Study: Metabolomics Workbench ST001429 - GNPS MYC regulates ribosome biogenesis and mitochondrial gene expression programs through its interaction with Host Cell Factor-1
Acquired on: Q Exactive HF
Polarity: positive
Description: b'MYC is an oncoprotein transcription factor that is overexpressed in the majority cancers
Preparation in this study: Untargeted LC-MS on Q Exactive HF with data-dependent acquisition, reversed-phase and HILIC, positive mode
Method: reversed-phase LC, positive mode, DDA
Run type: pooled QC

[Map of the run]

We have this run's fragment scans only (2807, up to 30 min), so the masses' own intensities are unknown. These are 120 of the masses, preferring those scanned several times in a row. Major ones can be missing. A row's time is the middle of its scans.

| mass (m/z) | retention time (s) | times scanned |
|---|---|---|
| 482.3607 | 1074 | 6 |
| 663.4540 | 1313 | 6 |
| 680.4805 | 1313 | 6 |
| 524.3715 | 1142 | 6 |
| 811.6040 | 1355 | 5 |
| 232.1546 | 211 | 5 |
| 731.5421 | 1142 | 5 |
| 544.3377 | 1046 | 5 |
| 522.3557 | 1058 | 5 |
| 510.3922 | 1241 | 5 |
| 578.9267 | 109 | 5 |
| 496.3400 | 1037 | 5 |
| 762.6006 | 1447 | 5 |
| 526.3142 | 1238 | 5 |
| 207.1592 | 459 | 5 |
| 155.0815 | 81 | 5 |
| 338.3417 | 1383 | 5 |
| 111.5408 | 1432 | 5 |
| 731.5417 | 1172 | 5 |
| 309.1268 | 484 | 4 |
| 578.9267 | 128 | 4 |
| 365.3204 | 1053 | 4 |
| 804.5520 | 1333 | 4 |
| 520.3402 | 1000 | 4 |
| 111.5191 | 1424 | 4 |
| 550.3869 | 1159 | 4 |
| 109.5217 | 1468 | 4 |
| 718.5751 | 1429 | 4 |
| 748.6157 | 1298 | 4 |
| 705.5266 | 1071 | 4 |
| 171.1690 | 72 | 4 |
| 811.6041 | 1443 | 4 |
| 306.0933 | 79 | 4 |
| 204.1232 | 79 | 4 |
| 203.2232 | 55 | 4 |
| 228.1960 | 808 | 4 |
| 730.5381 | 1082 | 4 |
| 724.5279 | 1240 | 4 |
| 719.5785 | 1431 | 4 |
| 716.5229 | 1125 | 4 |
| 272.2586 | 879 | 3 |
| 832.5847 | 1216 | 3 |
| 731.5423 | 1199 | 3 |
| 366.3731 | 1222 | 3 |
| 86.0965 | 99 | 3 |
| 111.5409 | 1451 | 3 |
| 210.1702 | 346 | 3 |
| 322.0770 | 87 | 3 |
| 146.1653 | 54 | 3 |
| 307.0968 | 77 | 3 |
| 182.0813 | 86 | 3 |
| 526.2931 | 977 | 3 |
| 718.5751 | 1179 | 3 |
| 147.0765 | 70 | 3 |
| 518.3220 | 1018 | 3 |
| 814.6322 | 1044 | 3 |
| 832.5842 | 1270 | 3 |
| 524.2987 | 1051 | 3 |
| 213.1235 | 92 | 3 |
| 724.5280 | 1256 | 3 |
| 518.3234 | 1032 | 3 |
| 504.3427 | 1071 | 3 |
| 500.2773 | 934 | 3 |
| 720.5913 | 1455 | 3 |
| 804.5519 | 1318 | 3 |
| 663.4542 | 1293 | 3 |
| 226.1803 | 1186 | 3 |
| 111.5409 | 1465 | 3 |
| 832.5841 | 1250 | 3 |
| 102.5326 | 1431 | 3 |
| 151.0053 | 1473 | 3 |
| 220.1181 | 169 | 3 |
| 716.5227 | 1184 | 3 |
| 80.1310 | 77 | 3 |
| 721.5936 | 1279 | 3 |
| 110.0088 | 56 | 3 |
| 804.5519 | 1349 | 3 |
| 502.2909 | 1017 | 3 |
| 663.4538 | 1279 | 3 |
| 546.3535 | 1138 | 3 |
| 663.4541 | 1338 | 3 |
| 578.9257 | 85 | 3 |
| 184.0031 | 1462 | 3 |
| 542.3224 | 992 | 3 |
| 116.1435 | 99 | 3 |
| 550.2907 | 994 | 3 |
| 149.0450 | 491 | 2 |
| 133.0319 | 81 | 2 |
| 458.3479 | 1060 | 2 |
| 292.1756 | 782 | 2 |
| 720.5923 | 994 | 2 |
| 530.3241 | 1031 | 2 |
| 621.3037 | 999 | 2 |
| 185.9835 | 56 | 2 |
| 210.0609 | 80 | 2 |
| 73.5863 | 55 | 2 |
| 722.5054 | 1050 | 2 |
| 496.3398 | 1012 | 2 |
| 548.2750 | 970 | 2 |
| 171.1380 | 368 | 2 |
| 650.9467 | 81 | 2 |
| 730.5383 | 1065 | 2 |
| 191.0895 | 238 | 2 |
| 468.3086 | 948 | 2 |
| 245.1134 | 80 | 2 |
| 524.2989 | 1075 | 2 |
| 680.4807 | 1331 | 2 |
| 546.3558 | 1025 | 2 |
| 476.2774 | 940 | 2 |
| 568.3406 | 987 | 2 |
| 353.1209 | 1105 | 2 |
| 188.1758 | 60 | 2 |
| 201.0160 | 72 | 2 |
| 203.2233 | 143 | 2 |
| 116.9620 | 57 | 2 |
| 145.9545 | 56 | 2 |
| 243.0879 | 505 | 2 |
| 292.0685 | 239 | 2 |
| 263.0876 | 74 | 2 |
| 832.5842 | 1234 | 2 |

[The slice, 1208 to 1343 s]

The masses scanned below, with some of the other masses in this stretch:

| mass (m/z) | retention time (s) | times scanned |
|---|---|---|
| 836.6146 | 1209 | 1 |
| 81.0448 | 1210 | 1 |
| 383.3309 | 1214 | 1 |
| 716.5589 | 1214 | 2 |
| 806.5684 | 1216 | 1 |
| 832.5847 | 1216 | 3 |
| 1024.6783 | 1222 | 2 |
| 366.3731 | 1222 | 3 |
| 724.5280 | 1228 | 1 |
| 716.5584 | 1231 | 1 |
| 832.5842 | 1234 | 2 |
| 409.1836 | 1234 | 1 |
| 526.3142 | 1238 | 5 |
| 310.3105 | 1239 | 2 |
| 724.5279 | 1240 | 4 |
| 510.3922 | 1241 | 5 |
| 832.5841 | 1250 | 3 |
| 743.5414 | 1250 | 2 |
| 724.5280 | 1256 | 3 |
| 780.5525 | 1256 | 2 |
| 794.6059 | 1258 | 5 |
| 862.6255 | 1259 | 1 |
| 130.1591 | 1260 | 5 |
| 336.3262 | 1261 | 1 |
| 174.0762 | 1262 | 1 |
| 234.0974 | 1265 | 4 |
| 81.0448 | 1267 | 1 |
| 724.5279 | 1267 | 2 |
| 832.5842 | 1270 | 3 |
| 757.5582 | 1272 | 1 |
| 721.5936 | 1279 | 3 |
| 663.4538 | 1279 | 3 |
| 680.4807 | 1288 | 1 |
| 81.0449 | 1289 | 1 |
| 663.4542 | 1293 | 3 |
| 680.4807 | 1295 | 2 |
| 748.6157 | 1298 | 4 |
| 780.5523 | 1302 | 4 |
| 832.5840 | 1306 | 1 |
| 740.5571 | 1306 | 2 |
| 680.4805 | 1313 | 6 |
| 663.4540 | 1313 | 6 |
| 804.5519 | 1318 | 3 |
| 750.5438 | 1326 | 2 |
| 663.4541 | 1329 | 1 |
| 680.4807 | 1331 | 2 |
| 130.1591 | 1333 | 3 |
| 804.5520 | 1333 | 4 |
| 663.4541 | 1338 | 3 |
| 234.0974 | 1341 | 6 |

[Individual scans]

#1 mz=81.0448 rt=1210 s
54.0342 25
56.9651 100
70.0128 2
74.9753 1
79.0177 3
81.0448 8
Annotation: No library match. Formula: undetermined. Losses from the precursor: HCN to 54.0342. Low-mass fragments fit 54.0342 C3H4N+.

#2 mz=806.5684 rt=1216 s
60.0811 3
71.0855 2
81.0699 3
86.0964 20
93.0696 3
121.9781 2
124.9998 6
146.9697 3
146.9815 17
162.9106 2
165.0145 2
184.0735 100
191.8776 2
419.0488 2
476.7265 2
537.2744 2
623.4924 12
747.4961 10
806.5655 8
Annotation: Ion C46H81NO8P+, likely [M+H]+ of C46H80NO8P; structure open. Likely class: Glycerophospholipids.
Peak assignments:
86.0964 = C5H12N+
124.9998 = C2H6O4P+
184.0735 = C5H15NO4P+
623.4924 = C40H65NO4+•
747.4961 = C43H72O8P+ (C3H9N lost)
806.5655 = precursor

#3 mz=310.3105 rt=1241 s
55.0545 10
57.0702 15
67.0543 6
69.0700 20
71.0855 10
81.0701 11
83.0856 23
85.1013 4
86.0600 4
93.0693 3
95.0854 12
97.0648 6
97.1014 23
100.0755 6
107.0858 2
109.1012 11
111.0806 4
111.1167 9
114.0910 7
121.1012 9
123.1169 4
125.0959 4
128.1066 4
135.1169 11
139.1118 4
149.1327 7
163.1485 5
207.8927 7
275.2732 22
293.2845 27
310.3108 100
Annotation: Ion C20H40NO+, likely [M+H]+ of C20H39NO; structure open.
Peak assignments:
55.0545 = C4H7+
57.0702 = C4H9+
67.0543 = C5H7+
69.0700 = C5H9+
71.0855 = C5H11+
81.0701 = C6H9+
83.0856 = C6H11+
85.1013 = C6H13+
86.0600 = C4H8NO+
93.0693 = C7H9+
95.0854 = C7H11+
97.0648 = C6H9O+
97.1014 = C7H13+
100.0755 = C5H10NO+
107.0858 = C8H11+
109.1012 = C8H13+
111.0806 = C7H11O+ (C13H29N lost)
111.1167 = C8H15+ (C12H25NO lost)
114.0910 = C6H12NO+ (C14H28 lost)
121.1012 = C9H13+
123.1169 = C9H15+ (C11H25NO lost)
125.0959 = C8H13O+ (C12H27N lost)
128.1066 = C7H14NO+ (C13H26 lost)
135.1169 = C10H15+
139.1118 = C9H15O+ (C11H25N lost)
149.1327 = C11H17+
163.1485 = C12H19+
275.2732 = C20H35+ (H2O + NH3 lost)
293.2845 = C20H37O+ (NH3 lost)
310.3108 = precursor

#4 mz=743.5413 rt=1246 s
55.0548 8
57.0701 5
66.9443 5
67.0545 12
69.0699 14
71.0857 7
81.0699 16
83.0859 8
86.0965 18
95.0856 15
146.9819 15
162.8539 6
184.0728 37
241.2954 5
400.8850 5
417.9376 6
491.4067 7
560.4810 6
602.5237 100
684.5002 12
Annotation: Ion formula C41H77NO8P+; adduct and structure open. The selected precursor is its M+1 isotope peak.

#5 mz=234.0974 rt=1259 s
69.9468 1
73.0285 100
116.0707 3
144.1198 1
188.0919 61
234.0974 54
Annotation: Ion formula C9H16NO6+; adduct and structure open. Likely class: Carboxylic acids and derivatives.
Chance of each structure for C9H15NO6 [M+H]+:
2-[bis(2-formyloxyethyl)amino]ethyl formate, O=COCCN(CCOC=O)CCOC=O 0.42
3-[bis(2-formyloxyethyl)amino]propanoic acid, O=COCCN(CCOC=O)CCC(=O)O 0.05
3-[bis(2-carboxyethyl)amino]propanoic acid, O=C(O)CCN(CCC(=O)O)CCC(=O)O 0.04
something else 0.49
Peak assignments:
73.0285 = C3H5O2+ (C6H11NO4 lost)
188.0919 = C8H14NO4+ (CH2O2 lost)
234.0974 = precursor

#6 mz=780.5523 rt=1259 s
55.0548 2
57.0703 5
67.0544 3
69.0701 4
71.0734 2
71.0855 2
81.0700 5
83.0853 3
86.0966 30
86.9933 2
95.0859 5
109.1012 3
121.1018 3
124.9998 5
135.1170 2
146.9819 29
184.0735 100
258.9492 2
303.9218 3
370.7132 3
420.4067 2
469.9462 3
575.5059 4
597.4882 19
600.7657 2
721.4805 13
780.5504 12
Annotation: Ion formula C42H80NNaO8P+; adduct and structure open. Likely class: Glycerophospholipids.
Peak assignments:
57.0703 = C4H9+
69.0701 = C5H9+
81.0700 = C6H9+
86.0966 = C5H12N+
95.0859 = C7H11+
146.9819 = C2H5NaO4P+
597.4882 = C39H65O4+
721.4805 = C39H71NaO8P+ (C3H9N lost)
780.5504 = precursor

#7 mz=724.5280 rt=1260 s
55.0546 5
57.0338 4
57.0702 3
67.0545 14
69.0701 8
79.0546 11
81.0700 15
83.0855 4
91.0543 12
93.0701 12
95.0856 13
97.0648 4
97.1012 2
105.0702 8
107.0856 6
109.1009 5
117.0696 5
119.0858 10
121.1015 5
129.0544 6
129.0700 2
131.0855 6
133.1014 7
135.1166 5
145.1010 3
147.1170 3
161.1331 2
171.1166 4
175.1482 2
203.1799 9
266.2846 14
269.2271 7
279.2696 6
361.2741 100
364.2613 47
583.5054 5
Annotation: Ion formula C41H75NO7P+; adduct and structure open. Likely class: Glycerophospholipids.
Peak assignments:
55.0546 = C4H7+
67.0545 = C5H7+
69.0701 = C5H9+
79.0546 = C6H7+
81.0700 = C6H9+
91.0543 = C7H7+
93.0701 = C7H9+
95.0856 = C7H11+
97.0648 = C6H9O+
105.0702 = C8H9+
107.0856 = C8H11+
109.1009 = C8H13+
117.0696 = C9H9+
119.0858 = C9H11+
121.1015 = C9H13+
129.0544 = C6H9O3+
131.0855 = C10H11+
133.1014 = C10H13+
135.1166 = C10H15+
203.1799 = C15H23+
266.2846 = C18H36N+
269.2271 = C20H29+
361.2741 = C23H37O3+
364.2613 = C18H39NO4P+

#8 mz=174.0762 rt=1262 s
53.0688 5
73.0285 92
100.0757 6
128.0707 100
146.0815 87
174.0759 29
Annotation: Ion formula C7H12NO4+; adduct and structure open.
Peak assignments:
73.0285 = C3H5O2+ (C4H7NO2 lost)
100.0757 = C5H10NO+ (C2H2O3 lost)
128.0707 = C6H10NO2+ (CH2O2 lost)
146.0815 = C6H12NO3+ (CO lost)
174.0759 = precursor

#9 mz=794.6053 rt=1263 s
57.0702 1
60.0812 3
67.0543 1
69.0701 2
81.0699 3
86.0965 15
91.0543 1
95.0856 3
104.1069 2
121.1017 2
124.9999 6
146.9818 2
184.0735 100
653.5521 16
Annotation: Lipid PC O-38:5 (C46H84NO7P, [M+H]+); chains and positions are not fixed.
Peak assignments:
86.0965 = C5H12N+
124.9999 = C2H6O4P+
184.0735 = C5H15NO4P+
653.5521 = C43H73O4+

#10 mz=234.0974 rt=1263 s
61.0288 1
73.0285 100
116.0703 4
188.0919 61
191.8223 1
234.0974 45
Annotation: Ion formula C9H16NO6+; adduct and structure open. Likely class: Carboxylic acids and derivatives.
Chance of each structure for C9H15NO6 [M+H]+:
2-[bis(2-formyloxyethyl)amino]ethyl formate, O=COCCN(CCOC=O)CCOC=O 0.42
3-[bis(2-formyloxyethyl)amino]propanoic acid, O=COCCN(CCOC=O)CCC(=O)O 0.05
3-[bis(2-carboxyethyl)amino]propanoic acid, O=C(O)CCN(CCC(=O)O)CCC(=O)O 0.04
something else 0.49
Peak assignments:
73.0285 = C3H5O2+ (C6H11NO4 lost)
188.0919 = C8H14NO4+ (CH2O2 lost)
234.0974 = precursor

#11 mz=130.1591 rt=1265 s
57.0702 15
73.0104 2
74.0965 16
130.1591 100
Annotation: Ion formula C8H20N+; adduct and structure open. Likely class: Organonitrogen compounds.
Peak assignments:
57.0702 = C4H9+ (C4H11N lost)
74.0965 = C4H12N+ (C4H8 lost)
130.1591 = precursor

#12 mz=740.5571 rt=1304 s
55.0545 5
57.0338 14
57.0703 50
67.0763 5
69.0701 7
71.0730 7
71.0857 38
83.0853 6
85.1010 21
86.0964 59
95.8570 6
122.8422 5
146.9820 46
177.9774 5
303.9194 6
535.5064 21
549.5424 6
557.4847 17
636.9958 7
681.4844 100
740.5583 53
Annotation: Probably PC O-32:1, C40H80NO7P, as [M+Na]+.
Peak assignments:
55.0545 = C4H7+
57.0338 = C3H5O+
57.0703 = C4H9+
69.0701 = C5H9+
71.0857 = C5H11+
83.0853 = C6H11+
85.1010 = C6H13+
86.0964 = C5H12N+
146.9820 = C2H5NaO4P+
535.5064 = C33H68NaO3+
681.4844 = C37H71NaO7P+ (C3H9N lost)
740.5583 = precursor

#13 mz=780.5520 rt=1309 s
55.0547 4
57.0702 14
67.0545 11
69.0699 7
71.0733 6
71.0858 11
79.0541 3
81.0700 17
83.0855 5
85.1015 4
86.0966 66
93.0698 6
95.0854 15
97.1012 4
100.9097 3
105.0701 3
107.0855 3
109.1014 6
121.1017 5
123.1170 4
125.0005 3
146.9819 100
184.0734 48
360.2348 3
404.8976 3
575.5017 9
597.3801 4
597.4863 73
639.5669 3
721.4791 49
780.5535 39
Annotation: Ion C42H80NNaO8P+, likely [M+Na]+ of C42H80NO8P; structure open. Likely class: Glycerophospholipids.
Peak assignments:
57.0702 = C4H9+
67.0545 = C5H7+
69.0699 = C5H9+
71.0858 = C5H11+
81.0700 = C6H9+
83.0855 = C6H11+
85.1015 = C6H13+
86.0966 = C5H12N+
93.0698 = C7H9+
95.0854 = C7H11+
97.1012 = C7H13+
109.1014 = C8H13+
121.1017 = C9H13+
146.9819 = C2H5NaO4P+
575.5017 = C35H68NaO4+
721.4791 = C39H71NaO8P+ (C3H9N lost)
780.5535 = precursor

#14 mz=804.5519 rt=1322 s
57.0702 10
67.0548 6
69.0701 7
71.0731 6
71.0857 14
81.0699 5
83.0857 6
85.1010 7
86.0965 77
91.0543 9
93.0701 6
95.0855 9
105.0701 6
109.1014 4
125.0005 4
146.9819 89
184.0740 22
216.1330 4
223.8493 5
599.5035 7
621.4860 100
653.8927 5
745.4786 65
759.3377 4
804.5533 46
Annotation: A weak lead: PC 36:4, C44H80NO8P, [M+Na]+.
Peak assignments:
57.0702 = C4H9+
67.0548 = C5H7+
69.0701 = C5H9+
71.0857 = C5H11+
81.0699 = C6H9+
83.0857 = C6H11+
85.1010 = C6H13+
86.0965 = C5H12N+
91.0543 = C7H7+
93.0701 = C7H9+
95.0855 = C7H11+
105.0701 = C8H9+
109.1014 = C8H13+
146.9819 = C2H5NaO4P+
599.5035 = C39H67O4+
745.4786 = C41H71NaO8P+ (C3H9N lost)
804.5533 = precursor

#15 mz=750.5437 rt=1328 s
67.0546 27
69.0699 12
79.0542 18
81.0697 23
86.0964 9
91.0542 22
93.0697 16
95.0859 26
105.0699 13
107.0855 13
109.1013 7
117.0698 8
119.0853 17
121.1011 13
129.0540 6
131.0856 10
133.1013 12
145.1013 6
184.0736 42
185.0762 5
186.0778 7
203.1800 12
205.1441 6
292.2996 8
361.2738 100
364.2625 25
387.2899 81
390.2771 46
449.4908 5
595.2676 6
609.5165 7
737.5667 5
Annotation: Ion formula C43H77NO7P+; adduct and structure open. Likely class: Glycerophospholipids.
Peak assignments:
67.0546 = C5H7+
69.0699 = C5H9+
79.0542 = C6H7+
81.0697 = C6H9+
86.0964 = C5H12N+
91.0542 = C7H7+
93.0697 = C7H9+
95.0859 = C7H11+
105.0699 = C8H9+
107.0855 = C8H11+
109.1013 = C8H13+
117.0698 = C9H9+
119.0853 = C9H11+
121.1011 = C9H13+
129.0540 = C6H9O3+
131.0856 = C10H11+
133.1013 = C10H13+
145.1013 = C11H13+
184.0736 = C5H15NO4P+
203.1800 = C15H23+
205.1441 = C10H21O4+
292.2996 = C20H38N+
361.2738 = C23H37O3+
364.2625 = C18H39NO4P+
387.2899 = C25H39O3+
390.2771 = C20H41NO4P+

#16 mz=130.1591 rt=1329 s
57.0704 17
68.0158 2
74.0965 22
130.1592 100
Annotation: Ion formula C8H20N+; adduct and structure open. Likely class: Organonitrogen compounds.
Peak assignments:
57.0704 = C4H9+ (C4H11N lost)
74.0965 = C4H12N+ (C4H8 lost)
130.1592 = precursor

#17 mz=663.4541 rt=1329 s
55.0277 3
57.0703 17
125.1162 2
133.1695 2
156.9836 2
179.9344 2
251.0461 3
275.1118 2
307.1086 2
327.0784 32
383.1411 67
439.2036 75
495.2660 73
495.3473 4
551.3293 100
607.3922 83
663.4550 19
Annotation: Formula C42H63O4P, ion [M+H]+. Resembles Tris(2,4-di-tert-butylphenyl)phosphate (CC(C)(C)c1ccc(OP(=O)(Oc2ccc(C(C)(C)C)cc2C(C)(C)C)Oc2ccc(C(C)(C)C)cc2C(C)(C)C)c(C(C)(C)C)c1) but not peak for peak; possibly an isomer. (Organic phosphoric acids and derivatives).
Peak assignments:
383.1411 = C22H24O4P+
439.2036 = C26H32O4P+
495.2660 = C30H40O4P+ (C12H24 lost)
551.3293 = C34H48O4P+ (C8H16 lost)
607.3922 = C38H56O4P+ (C4H8 lost)
663.4550 = precursor

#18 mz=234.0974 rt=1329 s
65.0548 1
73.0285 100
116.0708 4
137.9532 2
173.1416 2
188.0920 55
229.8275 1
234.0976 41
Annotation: Ion formula C9H16NO6+; adduct and structure open. Likely class: Carboxylic acids and derivatives.
Chance of each structure for C9H15NO6 [M+H]+:
2-[bis(2-formyloxyethyl)amino]ethyl formate, O=COCCN(CCOC=O)CCOC=O 0.42
3-[bis(2-formyloxyethyl)amino]propanoic acid, O=COCCN(CCOC=O)CCC(=O)O 0.05
3-[bis(2-carboxyethyl)amino]propanoic acid, O=C(O)CCN(CCC(=O)O)CCC(=O)O 0.04
something else 0.49
Peak assignments:
73.0285 = C3H5O2+ (C6H11NO4 lost)
188.0920 = C8H14NO4+ (CH2O2 lost)
234.0976 = precursor

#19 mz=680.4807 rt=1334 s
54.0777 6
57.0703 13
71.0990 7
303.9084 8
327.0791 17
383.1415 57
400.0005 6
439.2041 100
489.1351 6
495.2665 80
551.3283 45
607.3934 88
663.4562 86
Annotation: Elutes with scan 17, and together they fit one molecule, C42H63O4P, as [M+H]+ there and [M+NH4]+ here. [M+NH4]+ of C42H63O4P, probably Tris(2,4-di-tert-butylphenyl)phosphate, CC(C)(C)c1ccc(OP(=O)(Oc2ccc(C(C)(C)C)cc2C(C)(C)C)Oc2ccc(C(C)(C)C)cc2C(C)(C)C)c(C(C)(C)C)c1. Likely class: Organic phosphoric acids and derivatives.
Chance of each structure for C42H63O4P [M+NH4]+:
Tris(2,4-di-tert-butylphenyl)phosphate, CC(C)(C)c1ccc(OP(=O)(Oc2ccc(C(C)(C)C)cc2C(C)(C)C)Oc2ccc(C(C)(C)C)cc2C(C)(C)C)c(C(C)(C)C)c1 0.83
something else 0.17
Peak assignments:
57.0703 = C4H9+ (*C(C)(C)C)
327.0791 = C18H16O4P+
383.1415 = C22H24O4P+
439.2041 = C26H32O4P+
495.2665 = C30H40O4P+ (C12H27N lost)
551.3283 = C34H48O4P+ (C8H19N lost)
607.3934 = C38H56O4P+ (C4H11N lost)
663.4562 = C42H64O4P+ (NH3 lost)

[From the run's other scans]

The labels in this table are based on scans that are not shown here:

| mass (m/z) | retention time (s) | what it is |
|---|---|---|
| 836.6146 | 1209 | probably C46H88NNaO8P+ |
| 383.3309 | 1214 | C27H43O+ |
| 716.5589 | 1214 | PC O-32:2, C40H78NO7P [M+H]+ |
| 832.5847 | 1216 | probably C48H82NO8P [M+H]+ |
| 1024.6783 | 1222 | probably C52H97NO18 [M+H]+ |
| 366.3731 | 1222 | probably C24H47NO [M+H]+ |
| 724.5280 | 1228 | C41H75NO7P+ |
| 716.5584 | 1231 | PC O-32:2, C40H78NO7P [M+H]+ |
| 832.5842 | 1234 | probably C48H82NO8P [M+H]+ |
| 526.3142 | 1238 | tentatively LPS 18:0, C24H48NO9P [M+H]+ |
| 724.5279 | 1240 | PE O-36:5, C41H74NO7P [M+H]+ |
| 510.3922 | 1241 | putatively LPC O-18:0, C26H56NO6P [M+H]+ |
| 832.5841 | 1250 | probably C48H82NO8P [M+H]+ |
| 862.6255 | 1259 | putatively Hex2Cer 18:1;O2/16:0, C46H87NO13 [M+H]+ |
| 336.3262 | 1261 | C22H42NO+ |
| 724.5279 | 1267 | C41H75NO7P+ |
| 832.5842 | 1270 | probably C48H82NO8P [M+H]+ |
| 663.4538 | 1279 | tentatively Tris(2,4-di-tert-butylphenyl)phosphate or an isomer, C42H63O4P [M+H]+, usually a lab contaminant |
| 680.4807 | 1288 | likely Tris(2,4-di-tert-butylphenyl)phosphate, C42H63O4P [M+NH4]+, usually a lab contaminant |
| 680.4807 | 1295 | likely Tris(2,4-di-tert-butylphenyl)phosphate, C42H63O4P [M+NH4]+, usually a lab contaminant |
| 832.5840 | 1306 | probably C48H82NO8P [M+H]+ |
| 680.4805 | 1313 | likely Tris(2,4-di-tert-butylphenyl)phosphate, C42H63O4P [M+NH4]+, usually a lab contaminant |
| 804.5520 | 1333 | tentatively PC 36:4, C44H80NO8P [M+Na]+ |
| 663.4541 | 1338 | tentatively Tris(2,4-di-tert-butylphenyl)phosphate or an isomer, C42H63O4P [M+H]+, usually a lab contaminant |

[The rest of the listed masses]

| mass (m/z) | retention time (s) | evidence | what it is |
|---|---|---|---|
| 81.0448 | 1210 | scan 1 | unlabelled |
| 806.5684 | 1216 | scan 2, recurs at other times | probably C46H80NO8P [M+H]+ (perhaps background, or a peak's tail) |
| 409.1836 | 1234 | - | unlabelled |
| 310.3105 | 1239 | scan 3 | probably C20H39NO [M+H]+ |
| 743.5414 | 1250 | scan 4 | perhaps an isotope peak of C41H77NO8P+ |
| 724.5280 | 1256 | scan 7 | C41H75NO7P+ |
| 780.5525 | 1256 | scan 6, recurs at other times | C42H80NNaO8P+ (perhaps background, or a peak's tail) |
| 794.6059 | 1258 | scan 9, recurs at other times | PC O-38:5, C46H84NO7P [M+H]+ (perhaps background, or a peak's tail) |
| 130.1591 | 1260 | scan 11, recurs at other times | C8H20N+ (perhaps background, or a peak's tail) |
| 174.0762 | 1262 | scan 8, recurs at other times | C7H12NO4+ (perhaps background, or a peak's tail) |
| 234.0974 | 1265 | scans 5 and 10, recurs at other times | C9H16NO6+ (perhaps background, or a peak's tail) |
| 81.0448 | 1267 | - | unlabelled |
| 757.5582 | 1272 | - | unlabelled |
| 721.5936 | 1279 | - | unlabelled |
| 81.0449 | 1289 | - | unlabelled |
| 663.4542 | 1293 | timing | probably [M+H]+ of the molecule that gives 680.4807 (likely Tris(2,4-di-tert-butylphenyl)phosphate), usually a lab contaminant |
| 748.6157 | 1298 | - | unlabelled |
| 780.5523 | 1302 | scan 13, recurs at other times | probably C42H80NO8P [M+Na]+ (perhaps background, or a peak's tail) |
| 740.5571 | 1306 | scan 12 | likely PC O-32:1, C40H80NO7P [M+Na]+ |
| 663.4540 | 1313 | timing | probably [M+H]+ of the molecule that gives 680.4805 (likely Tris(2,4-di-tert-butylphenyl)phosphate), usually a lab contaminant |
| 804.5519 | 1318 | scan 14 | tentatively PC 36:4, C44H80NO8P [M+Na]+ |
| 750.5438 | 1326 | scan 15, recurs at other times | C43H77NO7P+ (perhaps background, or a peak's tail) |
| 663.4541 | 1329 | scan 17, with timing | probably [M+H]+ of the molecule that gives 680.4807 (likely Tris(2,4-di-tert-butylphenyl)phosphate), usually a lab contaminant |
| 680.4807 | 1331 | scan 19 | likely Tris(2,4-di-tert-butylphenyl)phosphate, C42H63O4P [M+NH4]+, usually a lab contaminant |
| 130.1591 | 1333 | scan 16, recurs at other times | C8H20N+ (perhaps background, or a peak's tail) |
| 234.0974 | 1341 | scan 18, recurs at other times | C9H16NO6+ (perhaps background, or a peak's tail) |

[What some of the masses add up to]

- At 1288 s, 2 masses probably come from one molecule, likely Tris(2,4-di-tert-butylphenyl)phosphate (C42H63O4P), usually a lab contaminant: 680.4807 [M+NH4]+ and 663.4542 [M+H]+.
- At 1313 s, 2 masses probably come from one molecule, likely Tris(2,4-di-tert-butylphenyl)phosphate (C42H63O4P), usually a lab contaminant: 680.4805 [M+NH4]+ and 663.4540 [M+H]+.
- At 1331 s, 2 masses probably come from one molecule, likely Tris(2,4-di-tert-butylphenyl)phosphate (C42H63O4P), usually a lab contaminant: 680.4807 [M+NH4]+ and 663.4541 [M+H]+.